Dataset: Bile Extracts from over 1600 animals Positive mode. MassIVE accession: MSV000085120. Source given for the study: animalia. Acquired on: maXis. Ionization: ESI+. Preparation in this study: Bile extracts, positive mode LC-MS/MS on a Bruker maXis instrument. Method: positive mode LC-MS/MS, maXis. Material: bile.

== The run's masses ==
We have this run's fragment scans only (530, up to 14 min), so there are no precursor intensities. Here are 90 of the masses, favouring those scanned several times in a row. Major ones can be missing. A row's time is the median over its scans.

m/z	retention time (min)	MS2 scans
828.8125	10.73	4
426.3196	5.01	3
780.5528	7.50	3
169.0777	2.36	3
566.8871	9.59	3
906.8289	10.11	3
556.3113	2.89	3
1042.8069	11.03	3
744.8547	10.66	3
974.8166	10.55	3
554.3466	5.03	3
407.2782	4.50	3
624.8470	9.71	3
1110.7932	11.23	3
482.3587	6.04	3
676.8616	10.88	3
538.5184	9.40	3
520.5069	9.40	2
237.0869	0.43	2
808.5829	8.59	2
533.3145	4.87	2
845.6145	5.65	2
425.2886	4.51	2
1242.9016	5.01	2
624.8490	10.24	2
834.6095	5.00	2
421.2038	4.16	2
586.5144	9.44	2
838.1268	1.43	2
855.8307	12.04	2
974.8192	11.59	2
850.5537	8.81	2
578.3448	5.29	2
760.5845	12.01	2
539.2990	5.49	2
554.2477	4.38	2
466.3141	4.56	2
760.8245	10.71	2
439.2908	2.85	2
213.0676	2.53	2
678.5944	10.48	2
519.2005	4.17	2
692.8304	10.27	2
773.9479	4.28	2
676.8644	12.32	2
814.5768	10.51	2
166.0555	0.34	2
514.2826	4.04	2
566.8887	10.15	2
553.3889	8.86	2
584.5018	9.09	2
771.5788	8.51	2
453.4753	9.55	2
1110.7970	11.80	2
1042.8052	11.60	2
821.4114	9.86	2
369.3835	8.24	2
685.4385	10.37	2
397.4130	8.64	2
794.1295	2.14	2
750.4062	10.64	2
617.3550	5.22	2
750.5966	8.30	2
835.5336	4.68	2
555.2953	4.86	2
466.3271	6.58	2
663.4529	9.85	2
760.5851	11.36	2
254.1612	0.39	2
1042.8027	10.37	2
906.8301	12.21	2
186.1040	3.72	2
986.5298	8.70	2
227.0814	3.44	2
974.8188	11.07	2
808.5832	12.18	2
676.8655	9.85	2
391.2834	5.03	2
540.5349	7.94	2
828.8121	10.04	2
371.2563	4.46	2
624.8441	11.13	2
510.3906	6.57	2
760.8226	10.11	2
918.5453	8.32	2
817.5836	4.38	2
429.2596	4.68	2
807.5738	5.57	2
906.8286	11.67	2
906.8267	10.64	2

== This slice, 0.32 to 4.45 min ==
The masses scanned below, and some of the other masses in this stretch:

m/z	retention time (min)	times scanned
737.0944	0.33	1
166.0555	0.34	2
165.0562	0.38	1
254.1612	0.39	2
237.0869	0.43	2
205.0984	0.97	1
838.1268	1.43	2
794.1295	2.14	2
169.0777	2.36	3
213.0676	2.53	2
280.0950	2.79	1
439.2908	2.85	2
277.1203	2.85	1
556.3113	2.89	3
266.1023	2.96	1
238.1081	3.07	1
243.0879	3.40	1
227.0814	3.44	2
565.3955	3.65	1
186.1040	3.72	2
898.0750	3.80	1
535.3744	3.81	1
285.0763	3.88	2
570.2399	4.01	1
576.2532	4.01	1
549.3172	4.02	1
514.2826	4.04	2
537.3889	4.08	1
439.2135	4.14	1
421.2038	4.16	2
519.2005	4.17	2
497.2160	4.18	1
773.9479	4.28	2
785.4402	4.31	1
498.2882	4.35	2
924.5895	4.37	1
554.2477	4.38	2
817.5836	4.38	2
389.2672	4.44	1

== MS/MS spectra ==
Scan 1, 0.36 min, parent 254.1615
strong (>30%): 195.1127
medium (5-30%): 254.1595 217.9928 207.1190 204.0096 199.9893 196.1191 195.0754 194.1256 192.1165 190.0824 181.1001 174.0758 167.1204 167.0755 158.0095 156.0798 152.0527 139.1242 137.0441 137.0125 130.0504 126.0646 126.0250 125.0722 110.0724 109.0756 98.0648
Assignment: C11H20N5O2+; most likely C11H19N5O2 as [M+H]+. No structure assigned. Likely class: Carboxylic acids and derivatives. This scan alone may not settle the call.
Structure candidates for C11H19N5O2 [M+H]+, most likely first:
Verpacamide A, NC(N)=NCCCC1NC(=O)C2CCCN2C1=O (0.41)
none of these (0.59)
Peak formulas, by exact mass:
254.1595 C11H20N5O2+ precursor
196.1191 C8H14N5O+ (C3H6O lost)
195.1127 C10H15N2O2+ (CH5N3 lost)
174.0758 C8H8N5+
139.1242 C8H15N2+ (C3H5N3O2 lost)
126.0646 C5H8N3O+ (C6H12N2O lost)
125.0722 C6H9N2O+ (C5H11N3O lost)
110.0724 C5H8N3+ (C6H12N2O2 lost)
109.0756 C6H9N2+ (C5H11N3O2 lost)

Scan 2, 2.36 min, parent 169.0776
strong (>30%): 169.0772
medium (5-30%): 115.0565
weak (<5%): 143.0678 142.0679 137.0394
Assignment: Ion formula C11H9N2+; adduct and structure open. This scan alone may not settle the call.

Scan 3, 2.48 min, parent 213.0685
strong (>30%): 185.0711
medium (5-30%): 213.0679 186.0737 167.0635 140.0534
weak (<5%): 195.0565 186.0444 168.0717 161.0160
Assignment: Neutral losses: CH2O2 to 167.0635. Tentative formulas, best first: C11H14ClO2+ 0.28. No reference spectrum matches.

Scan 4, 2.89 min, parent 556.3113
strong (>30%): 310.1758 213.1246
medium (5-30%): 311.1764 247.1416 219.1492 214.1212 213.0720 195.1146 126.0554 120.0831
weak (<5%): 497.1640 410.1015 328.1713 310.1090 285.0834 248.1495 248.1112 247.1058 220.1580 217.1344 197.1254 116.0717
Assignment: C29H42N5O6+; most likely C29H41N5O6 as [M+H]+. No structure assigned. Likely class: Polypeptides. This scan alone may not settle the call.
Structure candidates for C29H41N5O6 [M+H]+, most likely first:
CC(C)C(NC(=O)C(N)Cc1ccccc1)C(=O)N1CCCC1C(=O)N1CCCC1C(=O)N1CCCC1C(=O)O (in silico) (0.09)
CC(C)C(N)C(=O)NC(Cc1ccccc1)C(=O)N1CCCC1C(=O)N1CCCC1C(=O)N1CCCC1C(=O)O (in silico) (0.04)
none of these (0.87)
Peak formulas, by exact mass:
247.1416 C9H19N4O4+
219.1492 C13H19N2O+
213.1246 C10H17N2O3+
213.0720 C17H9+
195.1146 C10H15N2O2+
126.0554 C6H8NO2+

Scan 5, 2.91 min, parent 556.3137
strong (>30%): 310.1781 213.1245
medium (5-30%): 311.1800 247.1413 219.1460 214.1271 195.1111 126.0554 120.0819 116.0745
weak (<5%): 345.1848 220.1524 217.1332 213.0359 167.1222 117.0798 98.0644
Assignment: C29H42N5O6+; most likely C29H41N5O6 as [M+H]+. No structure assigned. Likely class: Polypeptides.
Structure candidates for C29H41N5O6 [M+H]+, most likely first:
CC(C)C(NC(=O)C(N)Cc1ccccc1)C(=O)N1CCCC1C(=O)N1CCCC1C(=O)N1CCCC1C(=O)O (in silico) (0.10)
CC(C)C(N)C(=O)NC(Cc1ccccc1)C(=O)N1CCCC1C(=O)N1CCCC1C(=O)N1CCCC1C(=O)O (in silico) (0.04)
none of these (0.86)
Peak formulas, by exact mass:
247.1413 C9H19N4O4+
219.1460 C8H19N4O3+
213.1245 C10H17N2O3+
126.0554 C6H8NO2+
120.0819 C8H10N+

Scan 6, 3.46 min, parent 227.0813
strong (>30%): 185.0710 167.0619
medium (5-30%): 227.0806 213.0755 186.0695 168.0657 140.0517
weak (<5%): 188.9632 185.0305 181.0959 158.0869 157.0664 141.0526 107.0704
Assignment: [M+H]+ of C13H10N2O2, probably methyl 9H-pyrido[3,4-b]indole-3-carboxylate, COC(=O)c1cc2c(cn1)[nH]c1ccccc12. Likely class: Indoles and derivatives.
Structure candidates for C13H10N2O2 [M+H]+, most likely first:
methyl 9H-pyrido[3,4-b]indole-3-carboxylate, COC(=O)c1cc2c(cn1)[nH]c1ccccc12 (0.73)
COC(=O)c1nccc2c1[nH]c1ccccc12 (0.08)
none of these (0.19)
Peak formulas, by exact mass:
227.0806 C13H11N2O2+ precursor
185.0710 C11H9N2O+ (C2H2O lost)
167.0619 C11H7N2+ (C2H4O2 lost)

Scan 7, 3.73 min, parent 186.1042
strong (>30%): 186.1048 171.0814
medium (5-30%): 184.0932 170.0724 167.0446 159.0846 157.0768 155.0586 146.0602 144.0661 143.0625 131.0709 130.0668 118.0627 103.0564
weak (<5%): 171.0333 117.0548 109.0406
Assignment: Ion formula C11H12N3+; adduct and structure open. This scan alone may not settle the call.

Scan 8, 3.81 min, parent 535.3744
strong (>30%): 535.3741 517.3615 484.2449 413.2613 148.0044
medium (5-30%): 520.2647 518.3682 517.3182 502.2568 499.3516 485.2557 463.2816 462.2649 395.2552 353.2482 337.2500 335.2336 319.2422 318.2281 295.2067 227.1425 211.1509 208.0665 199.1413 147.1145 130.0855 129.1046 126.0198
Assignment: Tentative composition C30H51N2O6+. Likely class: Steroids and steroid derivatives.
Peak formulas, by exact mass:
535.3741 C30H51N2O6+ precursor
517.3615 C30H49N2O5+ (H2O lost)
499.3516 C30H47N2O4+ (2 H2O lost)
463.2816 C25H39N2O6+ (C5H12 lost)
413.2613 C21H37N2O6+ (C9H14 lost)
395.2552 C21H35N2O5+ (C9H16O lost)
337.2500 C19H33N2O3+ (C11H18O3 lost)
335.2336 C19H31N2O3+
318.2281 C16H32NO5+
227.1425 C16H19O+
147.1145 C6H15N2O2+
130.0855 C6H12NO2+
126.0198 C5H4NO3+

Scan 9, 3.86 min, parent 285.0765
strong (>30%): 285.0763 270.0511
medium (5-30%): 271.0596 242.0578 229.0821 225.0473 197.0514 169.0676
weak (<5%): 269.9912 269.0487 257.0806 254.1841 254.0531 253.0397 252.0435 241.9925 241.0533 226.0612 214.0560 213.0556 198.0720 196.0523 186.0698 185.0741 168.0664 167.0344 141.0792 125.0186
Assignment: C16H13O5+; most likely C16H12O5 as [M+H]+. No structure assigned.
Peak formulas, by exact mass:
285.0763 C16H13O5+ precursor
271.0596 C15H11O5+ (CH2 lost)
213.0556 C13H9O3+ (C3H4O2 lost)
167.0344 C8H7O4+ (C8H6O lost)

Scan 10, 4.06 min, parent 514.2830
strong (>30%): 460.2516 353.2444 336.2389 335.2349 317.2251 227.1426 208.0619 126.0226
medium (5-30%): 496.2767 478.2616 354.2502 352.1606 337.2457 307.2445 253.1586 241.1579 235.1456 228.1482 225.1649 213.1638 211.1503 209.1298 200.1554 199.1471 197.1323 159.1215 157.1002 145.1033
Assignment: C26H44NO7S+; most likely C26H43NO7S as [M+H]+. No structure assigned. Likely class: Steroids and steroid derivatives.
Structure candidates for C26H43NO7S [M+H]+, most likely first:
7-oxo-taurodeoxycholate, CC(CCC(=O)NCCS(=O)(=O)O)C1CCC2C3C(=O)CC4CC(O)CCC4(C)C3CC(O)C12C (0.49)
CC(CCC(=O)NCCS(=O)(=O)O)C1CCC23C4C(CC(O)C12C)C1(C)CCC(O)CC1CC43O (0.03)
none of these (0.48)
Peak formulas, by exact mass:
496.2767 C26H42NO6S+ (H2O lost)
478.2616 C26H40NO5S+ (2 H2O lost)
460.2516 C26H38NO4S+ (3 H2O lost)
353.2444 C24H33O2+
352.1606 C18H26NO4S+ (C8H18O3 lost)
335.2349 C24H31O+
317.2251 C24H29+
253.1586 C18H21O+
241.1579 C17H21O+
227.1426 C16H19O+
225.1649 C17H21+
213.1638 C16H21+
199.1471 C15H19+
197.1323 C15H17+
159.1215 C9H19S+
157.1002 C12H13+
145.1033 C8H17S+
126.0226 C2H8NO3S+

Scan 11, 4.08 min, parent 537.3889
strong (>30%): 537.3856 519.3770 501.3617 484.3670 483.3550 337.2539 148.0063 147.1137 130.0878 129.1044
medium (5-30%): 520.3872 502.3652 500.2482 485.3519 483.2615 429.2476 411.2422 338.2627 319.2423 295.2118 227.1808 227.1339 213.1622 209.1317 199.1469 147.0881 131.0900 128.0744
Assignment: [M+H]+ of C30H52N2O6; best candidate, uncertain: Lys-CA, CC(CCC(=O)NC(CCCCN)C(=O)O)C1CCC2C3C(O)CC4CC(O)CCC4(C)C3CC(O)C12C. Likely class: Steroids and steroid derivatives.
Structure candidates for C30H52N2O6 [M+H]+, most likely first:
Lys-CA, CC(CCC(=O)NC(CCCCN)C(=O)O)C1CCC2C3C(O)CC4CC(O)CCC4(C)C3CC(O)C12C (0.53)
none of these (0.47)
Peak formulas, by exact mass:
537.3856 C30H53N2O6+ precursor
519.3770 C30H51N2O5+ (H2O lost)
295.2118 C14H31O6+
227.1808 C17H23+
209.1317 C16H17+
199.1469 C15H19+
147.1137 C6H15N2O2+
130.0878 C6H12NO2+

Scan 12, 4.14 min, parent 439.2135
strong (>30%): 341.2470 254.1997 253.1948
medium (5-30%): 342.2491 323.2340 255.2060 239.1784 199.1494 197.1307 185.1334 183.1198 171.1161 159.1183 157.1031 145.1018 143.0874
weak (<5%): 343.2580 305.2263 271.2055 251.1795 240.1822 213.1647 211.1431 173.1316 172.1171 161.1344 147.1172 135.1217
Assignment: Tentative composition C23H35O6S+.
Peak formulas, by exact mass:
341.2470 C23H33O2+ (H2O4S lost)
271.2055 C19H27O+ (C4H8O5S lost)
253.1948 C19H25+ (C4H10O6S lost)
251.1795 C19H23+
239.1784 C18H23+
213.1647 C16H21+
199.1494 C15H19+
197.1307 C15H17+
185.1334 C14H17+
183.1198 C11H19S+
173.1316 C13H17+
171.1161 C13H15+
159.1183 C12H15+
147.1172 C11H15+
145.1018 C11H13+

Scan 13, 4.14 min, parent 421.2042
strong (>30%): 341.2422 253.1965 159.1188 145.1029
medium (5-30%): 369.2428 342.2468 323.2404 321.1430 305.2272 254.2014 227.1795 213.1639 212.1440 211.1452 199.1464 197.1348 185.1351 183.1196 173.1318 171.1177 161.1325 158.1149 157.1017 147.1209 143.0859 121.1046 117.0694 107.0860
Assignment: Neutral losses: HPO3 to 341.2422. Low-mass fragments fit 157.1017 C12H13+, 107.0860 C8H11+. No confident formula. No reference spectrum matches.

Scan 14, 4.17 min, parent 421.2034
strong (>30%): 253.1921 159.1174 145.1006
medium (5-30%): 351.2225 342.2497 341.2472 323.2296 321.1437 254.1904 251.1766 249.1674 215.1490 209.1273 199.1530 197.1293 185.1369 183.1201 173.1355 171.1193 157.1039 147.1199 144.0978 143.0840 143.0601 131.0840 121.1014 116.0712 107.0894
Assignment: Neutral losses: SO3 to 341.2472. Low-mass fragments fit 159.1174 C12H15+, 116.0712 C5H10NO2+. No confident formula. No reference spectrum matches.

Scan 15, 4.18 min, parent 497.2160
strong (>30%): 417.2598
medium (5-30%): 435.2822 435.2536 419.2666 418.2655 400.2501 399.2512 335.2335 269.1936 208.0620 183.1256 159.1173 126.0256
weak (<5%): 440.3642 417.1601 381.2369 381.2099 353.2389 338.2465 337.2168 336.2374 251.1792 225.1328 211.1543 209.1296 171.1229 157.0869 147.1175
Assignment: Neutral losses: SO3 to 417.2598. Low-mass fragments fit 159.1173 C12H15+. No confident formula. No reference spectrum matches.

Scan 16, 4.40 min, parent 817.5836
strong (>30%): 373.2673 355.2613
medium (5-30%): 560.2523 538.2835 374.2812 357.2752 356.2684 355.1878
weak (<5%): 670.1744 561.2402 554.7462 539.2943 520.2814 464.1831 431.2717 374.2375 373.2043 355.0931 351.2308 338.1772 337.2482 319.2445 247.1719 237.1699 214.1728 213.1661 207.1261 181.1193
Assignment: Ion formula C48H81O10+; adduct and structure open. Likely class: Steroids and steroid derivatives.
Peak formulas, by exact mass:
355.2613 C24H35O2+
355.1878 C22H27O4+

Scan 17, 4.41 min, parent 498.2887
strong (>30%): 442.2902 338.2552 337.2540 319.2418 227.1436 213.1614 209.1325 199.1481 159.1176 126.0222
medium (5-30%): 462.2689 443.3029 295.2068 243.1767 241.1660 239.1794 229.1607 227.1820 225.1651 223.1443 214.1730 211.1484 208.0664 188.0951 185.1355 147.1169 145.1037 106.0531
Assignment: Ion formula C26H44NO6S+; adduct and structure open. Likely class: Steroids and steroid derivatives.
Peak formulas, by exact mass:
462.2689 C26H40NO4S+ (2 H2O lost)
319.2418 C24H31+
295.2068 C18H31OS+
239.1794 C18H23+
227.1436 C16H19O+
211.1484 C16H19+
209.1325 C16H17+
208.0664 C7H14NO4S+
199.1481 C15H19+
185.1355 C11H21S+
159.1176 C12H15+
147.1169 C11H15+
145.1037 C8H17S+
126.0222 C2H8NO3S+

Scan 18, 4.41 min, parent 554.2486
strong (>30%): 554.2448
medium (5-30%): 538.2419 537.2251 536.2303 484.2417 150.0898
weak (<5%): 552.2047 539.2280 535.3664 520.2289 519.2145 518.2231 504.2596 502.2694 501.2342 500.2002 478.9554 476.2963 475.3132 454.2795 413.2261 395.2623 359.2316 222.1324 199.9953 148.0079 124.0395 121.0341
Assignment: Tentative composition C29H36N3O8+. This scan alone may not settle the call.

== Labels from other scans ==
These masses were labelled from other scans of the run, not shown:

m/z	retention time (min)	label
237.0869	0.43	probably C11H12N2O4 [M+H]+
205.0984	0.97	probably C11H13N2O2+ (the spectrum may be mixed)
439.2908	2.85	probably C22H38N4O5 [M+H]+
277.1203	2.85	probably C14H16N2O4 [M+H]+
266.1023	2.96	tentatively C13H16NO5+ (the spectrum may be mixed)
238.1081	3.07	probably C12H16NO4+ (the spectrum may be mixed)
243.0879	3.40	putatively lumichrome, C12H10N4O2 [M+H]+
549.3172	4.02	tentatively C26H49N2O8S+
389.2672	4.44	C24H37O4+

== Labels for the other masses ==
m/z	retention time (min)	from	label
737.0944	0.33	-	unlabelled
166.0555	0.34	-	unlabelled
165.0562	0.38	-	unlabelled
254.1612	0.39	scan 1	probably C11H19N5O2 [M+H]+
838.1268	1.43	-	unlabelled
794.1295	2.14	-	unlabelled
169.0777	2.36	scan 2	probably C11H9N2+
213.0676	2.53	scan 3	unlabelled
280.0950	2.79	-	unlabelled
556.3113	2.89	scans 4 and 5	probably C29H41N5O6 [M+H]+
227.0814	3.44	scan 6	likely methyl 9H-pyrido[3,4-b]indole-3-carboxylate, C13H10N2O2 [M+H]+
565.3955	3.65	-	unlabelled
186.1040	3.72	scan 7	probably C11H12N3+
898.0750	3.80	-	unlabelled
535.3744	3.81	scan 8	tentatively C30H51N2O6+
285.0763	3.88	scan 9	probably C16H12O5 [M+H]+
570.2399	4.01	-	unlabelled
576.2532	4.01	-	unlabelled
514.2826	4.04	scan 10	probably C26H43NO7S [M+H]+
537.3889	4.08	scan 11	tentatively Lys-CA, C30H52N2O6 [M+H]+
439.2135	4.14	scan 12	tentatively C23H35O6S+
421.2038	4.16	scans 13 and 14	unlabelled
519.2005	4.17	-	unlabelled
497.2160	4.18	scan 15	unlabelled
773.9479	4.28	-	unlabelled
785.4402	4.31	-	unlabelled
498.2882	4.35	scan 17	C26H44NO6S+
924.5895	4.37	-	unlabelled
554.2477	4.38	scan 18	tentatively C29H36N3O8+
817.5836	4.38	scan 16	C48H81O10+